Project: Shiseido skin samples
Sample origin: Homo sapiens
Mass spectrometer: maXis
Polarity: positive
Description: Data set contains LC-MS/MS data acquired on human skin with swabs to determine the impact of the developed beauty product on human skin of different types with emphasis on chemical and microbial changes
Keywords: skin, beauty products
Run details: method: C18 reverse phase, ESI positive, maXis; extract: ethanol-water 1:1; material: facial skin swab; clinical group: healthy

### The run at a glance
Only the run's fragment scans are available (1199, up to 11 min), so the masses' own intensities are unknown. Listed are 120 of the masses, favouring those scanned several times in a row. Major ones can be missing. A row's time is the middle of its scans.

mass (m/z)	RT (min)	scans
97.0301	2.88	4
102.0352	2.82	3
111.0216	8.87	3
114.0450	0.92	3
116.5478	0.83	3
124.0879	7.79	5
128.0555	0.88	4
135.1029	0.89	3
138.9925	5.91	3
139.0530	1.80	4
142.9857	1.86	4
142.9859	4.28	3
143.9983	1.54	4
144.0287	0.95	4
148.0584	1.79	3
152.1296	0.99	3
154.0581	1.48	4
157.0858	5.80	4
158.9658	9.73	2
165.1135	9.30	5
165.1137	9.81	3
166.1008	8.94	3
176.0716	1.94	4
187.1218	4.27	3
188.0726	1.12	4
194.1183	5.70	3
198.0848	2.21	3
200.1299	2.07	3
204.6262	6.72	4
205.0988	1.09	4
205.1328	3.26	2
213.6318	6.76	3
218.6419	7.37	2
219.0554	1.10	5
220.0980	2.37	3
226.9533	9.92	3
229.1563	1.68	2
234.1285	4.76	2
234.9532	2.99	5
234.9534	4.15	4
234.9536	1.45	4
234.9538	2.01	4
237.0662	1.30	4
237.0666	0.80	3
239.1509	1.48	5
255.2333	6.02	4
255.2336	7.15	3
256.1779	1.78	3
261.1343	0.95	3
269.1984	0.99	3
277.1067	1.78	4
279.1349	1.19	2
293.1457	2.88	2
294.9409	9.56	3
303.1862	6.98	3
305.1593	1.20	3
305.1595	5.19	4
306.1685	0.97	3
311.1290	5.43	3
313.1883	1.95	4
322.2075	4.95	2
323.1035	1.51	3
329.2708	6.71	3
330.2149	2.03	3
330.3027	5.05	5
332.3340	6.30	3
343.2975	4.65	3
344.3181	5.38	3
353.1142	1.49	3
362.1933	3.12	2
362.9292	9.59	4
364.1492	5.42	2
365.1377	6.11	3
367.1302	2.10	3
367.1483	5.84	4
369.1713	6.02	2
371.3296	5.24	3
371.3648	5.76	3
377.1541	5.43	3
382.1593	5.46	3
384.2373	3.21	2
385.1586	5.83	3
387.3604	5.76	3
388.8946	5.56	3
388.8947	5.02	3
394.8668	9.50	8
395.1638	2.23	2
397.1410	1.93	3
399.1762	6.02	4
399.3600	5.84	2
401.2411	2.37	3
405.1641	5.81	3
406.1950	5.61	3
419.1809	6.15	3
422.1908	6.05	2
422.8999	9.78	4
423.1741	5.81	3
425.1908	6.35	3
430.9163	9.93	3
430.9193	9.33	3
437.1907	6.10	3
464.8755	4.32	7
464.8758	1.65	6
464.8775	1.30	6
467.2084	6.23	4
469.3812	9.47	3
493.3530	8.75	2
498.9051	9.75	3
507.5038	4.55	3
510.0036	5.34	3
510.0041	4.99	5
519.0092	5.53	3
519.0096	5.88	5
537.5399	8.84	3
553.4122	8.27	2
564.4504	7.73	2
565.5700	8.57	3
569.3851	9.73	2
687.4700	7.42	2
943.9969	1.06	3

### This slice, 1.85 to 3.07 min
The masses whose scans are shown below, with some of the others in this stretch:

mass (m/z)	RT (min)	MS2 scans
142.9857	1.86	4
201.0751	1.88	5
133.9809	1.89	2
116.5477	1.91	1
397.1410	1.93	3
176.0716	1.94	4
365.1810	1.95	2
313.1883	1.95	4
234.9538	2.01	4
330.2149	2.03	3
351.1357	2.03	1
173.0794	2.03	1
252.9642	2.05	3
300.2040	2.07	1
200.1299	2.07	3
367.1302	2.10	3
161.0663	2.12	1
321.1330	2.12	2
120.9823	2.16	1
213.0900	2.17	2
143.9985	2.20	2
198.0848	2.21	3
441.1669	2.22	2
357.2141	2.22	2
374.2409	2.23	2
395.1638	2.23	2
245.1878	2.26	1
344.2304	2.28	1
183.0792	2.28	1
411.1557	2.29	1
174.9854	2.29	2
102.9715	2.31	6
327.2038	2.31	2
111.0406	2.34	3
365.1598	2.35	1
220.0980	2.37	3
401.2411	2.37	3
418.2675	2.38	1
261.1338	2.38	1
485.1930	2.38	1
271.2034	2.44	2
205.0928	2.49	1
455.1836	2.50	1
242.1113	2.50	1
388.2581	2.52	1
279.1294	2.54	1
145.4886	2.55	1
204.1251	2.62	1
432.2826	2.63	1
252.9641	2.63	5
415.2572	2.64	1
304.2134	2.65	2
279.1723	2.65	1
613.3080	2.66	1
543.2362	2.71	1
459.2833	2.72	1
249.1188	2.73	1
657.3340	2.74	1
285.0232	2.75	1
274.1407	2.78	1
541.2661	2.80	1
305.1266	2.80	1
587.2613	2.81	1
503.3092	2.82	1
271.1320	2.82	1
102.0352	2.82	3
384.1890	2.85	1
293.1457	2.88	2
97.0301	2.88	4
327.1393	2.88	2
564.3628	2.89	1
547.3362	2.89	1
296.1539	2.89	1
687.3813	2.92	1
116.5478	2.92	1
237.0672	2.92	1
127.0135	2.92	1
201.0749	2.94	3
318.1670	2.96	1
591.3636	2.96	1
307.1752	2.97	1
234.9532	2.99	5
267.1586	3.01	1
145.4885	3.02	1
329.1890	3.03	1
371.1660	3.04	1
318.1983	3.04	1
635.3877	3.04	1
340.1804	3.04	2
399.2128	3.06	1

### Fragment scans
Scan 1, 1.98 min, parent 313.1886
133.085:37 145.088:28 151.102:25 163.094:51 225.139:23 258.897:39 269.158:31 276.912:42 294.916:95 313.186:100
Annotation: Best ion formula, uncertain: C13H29O8+. This scan alone may not settle the call.

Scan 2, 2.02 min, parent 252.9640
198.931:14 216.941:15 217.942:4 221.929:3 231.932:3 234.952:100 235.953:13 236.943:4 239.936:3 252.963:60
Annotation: Reads as inorganic or metal-containing ion.

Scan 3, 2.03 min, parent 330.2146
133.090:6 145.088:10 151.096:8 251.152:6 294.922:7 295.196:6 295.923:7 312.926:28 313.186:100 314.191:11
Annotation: Best ion formula, uncertain: C13H32NO8+. Another ion of the same compound would help confirm this.
Peak assignments:
- 145.088: C7H13O3+
- 151.096: C6H15O4+ (C7H17NO4 lost)
- 251.152: C11H23O6+
- 313.186: C13H29O8+ (NH3 lost)

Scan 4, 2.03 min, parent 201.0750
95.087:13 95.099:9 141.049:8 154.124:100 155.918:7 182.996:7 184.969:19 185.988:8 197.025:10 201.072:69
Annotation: Reads as inorganic or metal-containing ion. This scan alone may not settle the call.

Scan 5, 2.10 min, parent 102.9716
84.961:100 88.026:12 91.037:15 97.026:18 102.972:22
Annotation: Reads as inorganic or metal-containing ion. This scan alone may not settle the call.

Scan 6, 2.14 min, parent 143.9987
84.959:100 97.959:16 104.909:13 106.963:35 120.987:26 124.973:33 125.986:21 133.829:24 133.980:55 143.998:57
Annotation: Reads as inorganic or metal-containing ion.

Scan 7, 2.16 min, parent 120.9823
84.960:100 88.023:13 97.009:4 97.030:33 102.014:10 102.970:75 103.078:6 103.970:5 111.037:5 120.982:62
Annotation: Reads as inorganic or metal-containing ion. This scan alone may not settle the call.

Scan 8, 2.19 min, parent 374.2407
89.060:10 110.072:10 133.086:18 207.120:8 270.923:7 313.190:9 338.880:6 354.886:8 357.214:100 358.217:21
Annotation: Ion C15H36NO9+, likely [M+NH4]+ of C15H32O9; structure open. Likely class: Glycerolipids. This scan alone may not settle the call.
Peak assignments:
- 89.060: C4H9O2+
- 133.086: C6H13O3+
- 357.214: C15H33O9+ (NH3 lost)
Candidates for C15H32O9 [M+NH4]+, with the chance of each:
- OCCOCCOCCOCCOCC(O)COCCOCCO (in silico), p=0.05
- 1,3-bis[2-[2-(2-hydroxyethoxy)ethoxy]ethoxy]propan-2-ol, OCCOCCOCCOCC(O)COCCOCCOCCO, p=0.05
- OCCOCCOCCOCCOCCOCC(O)COCCO (in silico), p=0.03
- something else, p=0.87

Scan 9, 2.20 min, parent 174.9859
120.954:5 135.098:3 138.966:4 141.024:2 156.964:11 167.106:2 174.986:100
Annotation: Reads as inorganic or metal-containing ion. This scan alone may not settle the call.

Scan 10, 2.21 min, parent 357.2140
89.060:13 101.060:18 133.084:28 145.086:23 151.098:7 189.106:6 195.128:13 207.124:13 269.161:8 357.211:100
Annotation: Appears at about the same time as scan 8, and together they fit one molecule, C15H32O9, as [M+NH4]+ there and [M+H]+ here. So this ion is probably C15H33O9+.
Peak assignments:
- 89.060: C4H9O2+
- 101.060: C5H9O2+
- 133.084: C6H13O3+
- 145.086: C7H13O3+
- 151.098: C6H15O4+
- 207.124: C9H19O5+ (C6H14O4 lost)
- 269.161: C11H25O7+ (C4H8O2 lost)
- 357.211: C15H33O9+ (precursor)
Candidates for C15H32O9 [M+H]+, with the chance of each:
- 1,3-bis[2-[2-(2-hydroxyethoxy)ethoxy]ethoxy]propan-2-ol, OCCOCCOCCOCC(O)COCCOCCOCCO, p=0.20
- OCCOCCOCC(COCCOCCO)OCCOCCO, p=0.18
- OCCOCCOCCOCCOCCOCCOCC(O)CO, p=0.08
- OCCOCCOCC(COCCO)(COCCO)COCCO, p=0.04
- COC(O)COCCOCCOCCOCCOCCOCCO, p=0.03
- something else, p=0.47

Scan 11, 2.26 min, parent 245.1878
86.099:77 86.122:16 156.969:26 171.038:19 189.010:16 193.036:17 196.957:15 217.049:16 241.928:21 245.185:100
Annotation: Best ion formula, uncertain: C12H25N2O3+. This scan alone may not settle the call.

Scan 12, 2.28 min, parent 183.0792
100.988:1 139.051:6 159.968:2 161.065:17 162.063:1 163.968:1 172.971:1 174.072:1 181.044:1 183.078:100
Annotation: Reads as inorganic or metal-containing ion. This scan alone may not settle the call.

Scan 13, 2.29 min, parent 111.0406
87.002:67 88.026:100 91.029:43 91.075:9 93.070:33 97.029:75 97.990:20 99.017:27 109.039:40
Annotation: No annotation.

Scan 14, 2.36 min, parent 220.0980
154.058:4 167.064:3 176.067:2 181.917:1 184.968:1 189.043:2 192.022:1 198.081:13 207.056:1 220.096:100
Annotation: Best ion formula, uncertain: C12H14NO3+. This scan alone may not settle the call.

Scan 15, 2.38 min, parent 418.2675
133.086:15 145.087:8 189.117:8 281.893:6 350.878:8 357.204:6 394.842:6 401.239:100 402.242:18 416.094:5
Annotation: Best ion formula, uncertain: C17H40NO10+. Another ion of the same compound would help confirm this.
Peak assignments:
- 133.086: C6H13O3+
- 145.087: C7H13O3+
- 401.239: C17H37O10+ (NH3 lost)

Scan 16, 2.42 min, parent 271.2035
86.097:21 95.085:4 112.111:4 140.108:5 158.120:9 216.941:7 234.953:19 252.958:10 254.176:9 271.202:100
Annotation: Composition C14H27N2O3+; not identified further. This scan alone may not settle the call.

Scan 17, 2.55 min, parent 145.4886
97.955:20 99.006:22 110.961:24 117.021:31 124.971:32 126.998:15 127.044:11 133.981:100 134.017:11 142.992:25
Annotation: Reads as inorganic or metal-containing ion. This scan alone may not settle the call.

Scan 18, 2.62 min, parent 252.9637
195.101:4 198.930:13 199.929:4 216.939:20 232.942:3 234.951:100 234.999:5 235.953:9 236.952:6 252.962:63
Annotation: Reads as inorganic or metal-containing ion.

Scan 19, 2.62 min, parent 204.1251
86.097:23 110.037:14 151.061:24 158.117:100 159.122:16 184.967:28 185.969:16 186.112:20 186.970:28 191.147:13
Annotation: Best ion formula, uncertain: C9H18NO4+.
Peak assignments:
- 86.097: C5H12N+ (C4H6O4 lost)
- 158.117: C8H16NO2+ (CH2O2 lost)
- 186.112: C9H16NO3+ (H2O lost)

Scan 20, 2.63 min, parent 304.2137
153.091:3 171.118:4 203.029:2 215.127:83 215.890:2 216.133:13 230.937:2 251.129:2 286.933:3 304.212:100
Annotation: Ranked ion formulas (unconfirmed): C15H30NO5+, score 0.19.

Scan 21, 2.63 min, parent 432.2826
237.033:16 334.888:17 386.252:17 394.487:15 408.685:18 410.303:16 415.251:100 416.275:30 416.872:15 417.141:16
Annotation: Best ion formula, uncertain: C18H42NO10+. This scan alone may not settle the call. Much of the strong signal is not assigned to this ion.

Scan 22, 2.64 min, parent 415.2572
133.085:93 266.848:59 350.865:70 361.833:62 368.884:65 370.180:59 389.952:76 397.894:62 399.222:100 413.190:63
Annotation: Composition C18H39O10+; not identified further. This scan alone may not settle the call. Much of the strong signal is not assigned to this ion.

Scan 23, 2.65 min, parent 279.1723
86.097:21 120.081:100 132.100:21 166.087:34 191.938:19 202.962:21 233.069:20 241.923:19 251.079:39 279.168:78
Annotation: Best ion formula, uncertain: C15H23N2O3+.

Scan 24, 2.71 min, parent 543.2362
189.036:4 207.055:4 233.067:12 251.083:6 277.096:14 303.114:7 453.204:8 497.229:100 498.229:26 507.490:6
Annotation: Precursor loses CH2O2 to 497.229. Ranked ion formulas (unconfirmed): C25H39N2O9S+, score 0.10.

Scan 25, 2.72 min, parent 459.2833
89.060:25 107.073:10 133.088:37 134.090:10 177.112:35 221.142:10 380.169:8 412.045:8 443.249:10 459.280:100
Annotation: [M+H]+ of C20H42O11, probably decaethylene glycol, OCCOCCOCCOCCOCCOCCOCCOCCOCCOCCO.

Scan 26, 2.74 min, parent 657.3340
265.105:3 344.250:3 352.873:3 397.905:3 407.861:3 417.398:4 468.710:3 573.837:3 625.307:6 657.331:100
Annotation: Precursor loses CH4O to 625.307.

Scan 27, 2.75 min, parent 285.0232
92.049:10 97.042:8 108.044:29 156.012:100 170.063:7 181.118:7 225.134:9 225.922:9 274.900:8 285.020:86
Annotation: [M+H]+ of C10H9ClN4O2S; best candidate, uncertain: Sulfachloropyridazine, Nc1ccc(S(=O)(=O)Nc2ccc(Cl)nn2)cc1.
Peak assignments:
- 92.049: C6H6N+ (C4H4ClN3O2S lost)
- 108.044: C6H6NO+ (C4H4ClN3OS lost)
- 156.012: C6H6NO2S+ (C4H4ClN3 lost)
- 285.020: C10H10ClN4O2S+ (precursor)
Candidates for C10H9ClN4O2S [M+H]+, with the chance of each:
- Sulfachloropyridazine, Nc1ccc(S(=O)(=O)Nc2ccc(Cl)nn2)cc1, p=0.57
- Sulfaclozine, Nc1ccc(S(=O)(=O)Nc2cncc(Cl)n2)cc1, p=0.30
- something else, p=0.13

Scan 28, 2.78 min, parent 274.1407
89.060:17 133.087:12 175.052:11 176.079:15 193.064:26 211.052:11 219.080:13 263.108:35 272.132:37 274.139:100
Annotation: Small ions: 89.060 C4H9O2+. Possible markers: 89.060 (polyethylene glycol unit).

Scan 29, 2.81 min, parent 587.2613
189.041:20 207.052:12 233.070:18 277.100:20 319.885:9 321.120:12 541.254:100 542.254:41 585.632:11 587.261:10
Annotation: Precursor loses CH2O2 to 541.254. Ranked ion formulas (unconfirmed): C30H39N2O10+, score 0.29.

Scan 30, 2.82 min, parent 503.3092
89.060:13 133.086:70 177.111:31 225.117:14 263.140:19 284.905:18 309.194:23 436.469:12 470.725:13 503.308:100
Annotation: [M+H]+ of C22H46O12, probably undecaethylene glycol, OCCOCCOCCOCCOCCOCCOCCOCCOCCOCCOCCO.

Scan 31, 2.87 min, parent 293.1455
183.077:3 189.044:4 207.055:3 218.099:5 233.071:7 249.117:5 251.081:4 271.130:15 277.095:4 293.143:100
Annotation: Reads as calcium adduct ion (CaC15H25O3+).

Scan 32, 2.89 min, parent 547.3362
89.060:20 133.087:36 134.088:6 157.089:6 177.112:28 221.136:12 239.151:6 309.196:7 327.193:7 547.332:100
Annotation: [M+H]+ of C24H50O13, probably dodecaethylene glycol, OCCOCCOCCOCCOCCOCCOCCOCCOCCOCCOCCOCCO.
Peak assignments:
- 89.060: C4H9O2+ (*CCOCCO)
- 133.087: C6H13O3+ (*CCOCCOCCO)
- 177.112: C8H17O4+ (*CCOCCOCCOCCO)
- 221.136: C10H21O5+ (*CCOCCOCCOCCOCCO)
- 239.151: C10H23O6+ (*OCCOCCOCCOCCOCCO)
- 547.332: C24H51O13+ (precursor)
Candidates for C24H50O13 [M+H]+, with the chance of each:
- dodecaethylene glycol, OCCOCCOCCOCCOCCOCCOCCOCCOCCOCCOCCOCCO, p=0.83
- something else, p=0.17

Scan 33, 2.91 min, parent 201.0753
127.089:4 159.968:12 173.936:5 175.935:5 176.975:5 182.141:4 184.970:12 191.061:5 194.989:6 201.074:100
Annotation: Reads as inorganic or metal-containing ion. This scan alone may not settle the call.

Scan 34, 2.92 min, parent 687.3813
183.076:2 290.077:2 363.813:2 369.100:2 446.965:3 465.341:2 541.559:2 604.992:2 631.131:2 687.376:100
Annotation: Best ion formula, uncertain: C29H60NaO16+. Another ion of the same compound would help confirm this.

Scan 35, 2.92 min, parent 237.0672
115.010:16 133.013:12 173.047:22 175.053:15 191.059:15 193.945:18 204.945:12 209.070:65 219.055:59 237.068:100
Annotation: Composition C14H9N2O2+; not identified further. This scan alone may not settle the call.
Peak assignments:
- 191.059: C13H7N2+ (CH2O2 lost)
- 209.070: C13H9N2O+ (CO lost)
- 237.068: C14H9N2O2+ (precursor)

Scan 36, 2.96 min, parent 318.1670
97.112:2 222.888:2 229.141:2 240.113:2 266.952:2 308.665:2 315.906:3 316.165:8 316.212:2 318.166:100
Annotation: Best ion formula, uncertain: C16H25NNaO4+. Another ion of the same compound would help confirm this.

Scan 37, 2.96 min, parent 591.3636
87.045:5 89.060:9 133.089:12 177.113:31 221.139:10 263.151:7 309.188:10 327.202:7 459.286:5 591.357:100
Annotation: Tentatively HO-PEG13-OH, OCCOCCOCCOCCOCCOCCOCCOCCOCCOCCOCCOCCOCCO or a related isomer (C26H54O14, [M+H]+).
Peak assignments:
- 87.045: C4H7O2+
- 89.060: C4H9O2+
- 177.113: C8H17O4+
- 221.139: C10H21O5+
- 263.151: C12H23O6+
- 327.202: C14H31O8+
- 459.286: C20H43O11+ (C6H12O3 lost)
- 591.357: C26H55O14+ (precursor)
Candidates for C26H54O14 [M+H]+, with the chance of each:
- HO-PEG13-OH, OCCOCCOCCOCCOCCOCCOCCOCCOCCOCCOCCOCCOCCO, p=0.41
- something else, p=0.59

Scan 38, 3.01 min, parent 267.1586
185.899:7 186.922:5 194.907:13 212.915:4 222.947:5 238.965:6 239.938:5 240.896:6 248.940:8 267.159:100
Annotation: Best ion formula, uncertain: C13H24NaO4+. This scan alone may not settle the call.

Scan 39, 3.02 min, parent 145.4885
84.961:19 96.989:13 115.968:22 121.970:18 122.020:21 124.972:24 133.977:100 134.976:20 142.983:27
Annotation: Reads as inorganic or metal-containing ion.

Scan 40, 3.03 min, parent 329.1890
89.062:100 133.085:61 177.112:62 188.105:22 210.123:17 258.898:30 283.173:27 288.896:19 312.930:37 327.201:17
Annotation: Best ion formula, uncertain: C19H25N2O3+. This scan alone may not settle the call. Much of the strong signal is not assigned to this ion.

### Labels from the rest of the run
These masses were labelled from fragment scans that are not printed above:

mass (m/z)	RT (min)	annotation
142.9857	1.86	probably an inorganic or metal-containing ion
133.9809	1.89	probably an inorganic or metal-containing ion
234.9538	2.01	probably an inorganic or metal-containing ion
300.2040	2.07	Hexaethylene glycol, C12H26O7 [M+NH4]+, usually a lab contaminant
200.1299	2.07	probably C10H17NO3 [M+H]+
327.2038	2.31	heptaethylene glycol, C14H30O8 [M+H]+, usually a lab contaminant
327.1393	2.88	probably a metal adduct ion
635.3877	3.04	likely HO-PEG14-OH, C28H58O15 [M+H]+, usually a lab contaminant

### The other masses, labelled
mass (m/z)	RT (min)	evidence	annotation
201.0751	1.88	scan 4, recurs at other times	probably an inorganic or metal-containing ion (perhaps background, or a peak's tail)
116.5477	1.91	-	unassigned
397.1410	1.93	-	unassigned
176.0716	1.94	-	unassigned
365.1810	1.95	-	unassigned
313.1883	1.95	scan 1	tentatively C13H29O8+
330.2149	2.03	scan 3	tentatively C13H32NO8+
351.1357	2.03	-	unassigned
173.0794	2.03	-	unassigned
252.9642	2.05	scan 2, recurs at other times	probably an inorganic or metal-containing ion (perhaps background, or a peak's tail)
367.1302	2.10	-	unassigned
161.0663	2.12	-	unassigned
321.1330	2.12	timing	probably [M+K]+ of the molecule that gives 300.2040 (Hexaethylene glycol), usually a lab contaminant
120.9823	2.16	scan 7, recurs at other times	probably an inorganic or metal-containing ion (perhaps background, or a peak's tail)
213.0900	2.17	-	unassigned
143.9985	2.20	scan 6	probably an inorganic or metal-containing ion
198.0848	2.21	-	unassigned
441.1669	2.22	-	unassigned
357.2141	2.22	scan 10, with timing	probably [M+H]+ of the molecule that gives 374.2409 (C15H32O9)
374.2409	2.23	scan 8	probably C15H32O9 [M+NH4]+
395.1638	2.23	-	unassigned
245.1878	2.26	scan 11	tentatively C12H25N2O3+
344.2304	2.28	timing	probably [M+NH4]+ of the molecule that gives 327.2038 (heptaethylene glycol), usually a lab contaminant
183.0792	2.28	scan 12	probably an inorganic or metal-containing ion
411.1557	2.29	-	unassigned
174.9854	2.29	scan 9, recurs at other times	probably an inorganic or metal-containing ion (perhaps background, or a peak's tail)
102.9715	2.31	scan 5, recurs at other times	probably an inorganic or metal-containing ion (perhaps background, or a peak's tail)
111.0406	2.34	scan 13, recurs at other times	unassigned (perhaps background, or a peak's tail)
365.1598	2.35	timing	probably [M+K]+ of the molecule that gives 327.2038 (heptaethylene glycol), usually a lab contaminant
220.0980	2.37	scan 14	tentatively C12H14NO3+
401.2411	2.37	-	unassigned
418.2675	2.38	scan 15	tentatively C17H40NO10+
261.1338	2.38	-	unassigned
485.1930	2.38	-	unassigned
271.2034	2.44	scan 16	probably C14H27N2O3+
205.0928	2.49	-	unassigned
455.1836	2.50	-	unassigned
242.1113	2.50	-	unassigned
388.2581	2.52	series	likely an ethoxylated polymer, one of a series 44.026 Da apart in neutral mass
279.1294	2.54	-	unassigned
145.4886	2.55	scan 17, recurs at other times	probably an inorganic or metal-containing ion (perhaps background, or a peak's tail)
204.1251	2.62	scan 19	tentatively C9H18NO4+
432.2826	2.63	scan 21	tentatively C18H42NO10+ (the spectrum may be mixed), in a PEG-type series, so probably a contaminant
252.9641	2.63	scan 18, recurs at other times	probably an inorganic or metal-containing ion (perhaps background, or a peak's tail)
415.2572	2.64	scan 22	probably C18H39O10+ (the spectrum may be mixed), in a PEG-type series, so probably a contaminant
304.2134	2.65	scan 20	unassigned
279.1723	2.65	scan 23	tentatively C15H23N2O3+
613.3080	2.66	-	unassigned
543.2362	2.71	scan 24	unassigned
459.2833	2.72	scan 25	likely decaethylene glycol, C20H42O11 [M+H]+, usually a lab contaminant
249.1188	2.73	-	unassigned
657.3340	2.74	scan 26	unassigned
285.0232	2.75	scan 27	tentatively Sulfachloropyridazine, C10H9ClN4O2S [M+H]+, often an added standard
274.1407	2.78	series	likely an ethoxylated polymer, one of a series 44.026 Da apart in neutral mass
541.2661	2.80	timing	probably [M+K]+ of the molecule that gives 503.3092 (likely undecaethylene glycol), usually a lab contaminant
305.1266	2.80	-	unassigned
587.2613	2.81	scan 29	unassigned
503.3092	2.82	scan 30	likely undecaethylene glycol, C22H46O12 [M+H]+, usually a lab contaminant
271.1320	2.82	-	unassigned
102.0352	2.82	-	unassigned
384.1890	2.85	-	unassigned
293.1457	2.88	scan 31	probably a calcium adduct ion
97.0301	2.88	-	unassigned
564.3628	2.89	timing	probably [M+NH4]+ of the molecule that gives 547.3362 (likely dodecaethylene glycol), usually a lab contaminant
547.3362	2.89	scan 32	likely dodecaethylene glycol, C24H50O13 [M+H]+, usually a lab contaminant
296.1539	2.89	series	likely an ethoxylated polymer, one of a series 44.026 Da apart in neutral mass
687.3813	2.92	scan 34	tentatively C29H60NaO16+
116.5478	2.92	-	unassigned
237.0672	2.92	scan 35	probably C14H9N2O2+
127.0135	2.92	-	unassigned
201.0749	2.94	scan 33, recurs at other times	probably an inorganic or metal-containing ion (perhaps background, or a peak's tail)
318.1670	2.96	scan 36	tentatively C16H25NNaO4+, in a PEG-type series, so probably a contaminant
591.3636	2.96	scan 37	tentatively HO-PEG13-OH or an isomer, C26H54O14 [M+H]+, usually a lab contaminant
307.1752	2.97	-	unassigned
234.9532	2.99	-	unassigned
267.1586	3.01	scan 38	tentatively C13H24NaO4+
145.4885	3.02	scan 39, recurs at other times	probably an inorganic or metal-containing ion (perhaps background, or a peak's tail)
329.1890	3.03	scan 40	tentatively C19H25N2O3+ (the spectrum may be mixed)
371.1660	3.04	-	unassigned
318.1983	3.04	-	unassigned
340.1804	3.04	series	likely an ethoxylated polymer, one of a series 44.026 Da apart in neutral mass
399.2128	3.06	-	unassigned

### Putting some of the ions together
- At 2.07 min, 2 masses probably come from one molecule, Hexaethylene glycol (C12H26O7), usually a lab contaminant: 300.2040 [M+NH4]+ and 321.1330 [M+K]+.
- At 2.23 min, 2 masses probably come from one molecule, C15H32O9: 374.2409 [M+NH4]+ and 357.2141 [M+H]+.
- At 2.31 min, 3 masses probably come from one molecule, heptaethylene glycol (C14H30O8), usually a lab contaminant: 327.2038 [M+H]+, 344.2304 [M+NH4]+ and 365.1598 [M+K]+.
- At 2.82 min, 2 masses probably come from one molecule, likely undecaethylene glycol (C22H46O12), usually a lab contaminant: 503.3092 [M+H]+ and 541.2661 [M+K]+.
- At 2.89 min, 2 masses probably come from one molecule, likely dodecaethylene glycol (C24H50O13), usually a lab contaminant: 547.3362 [M+H]+ and 564.3628 [M+NH4]+.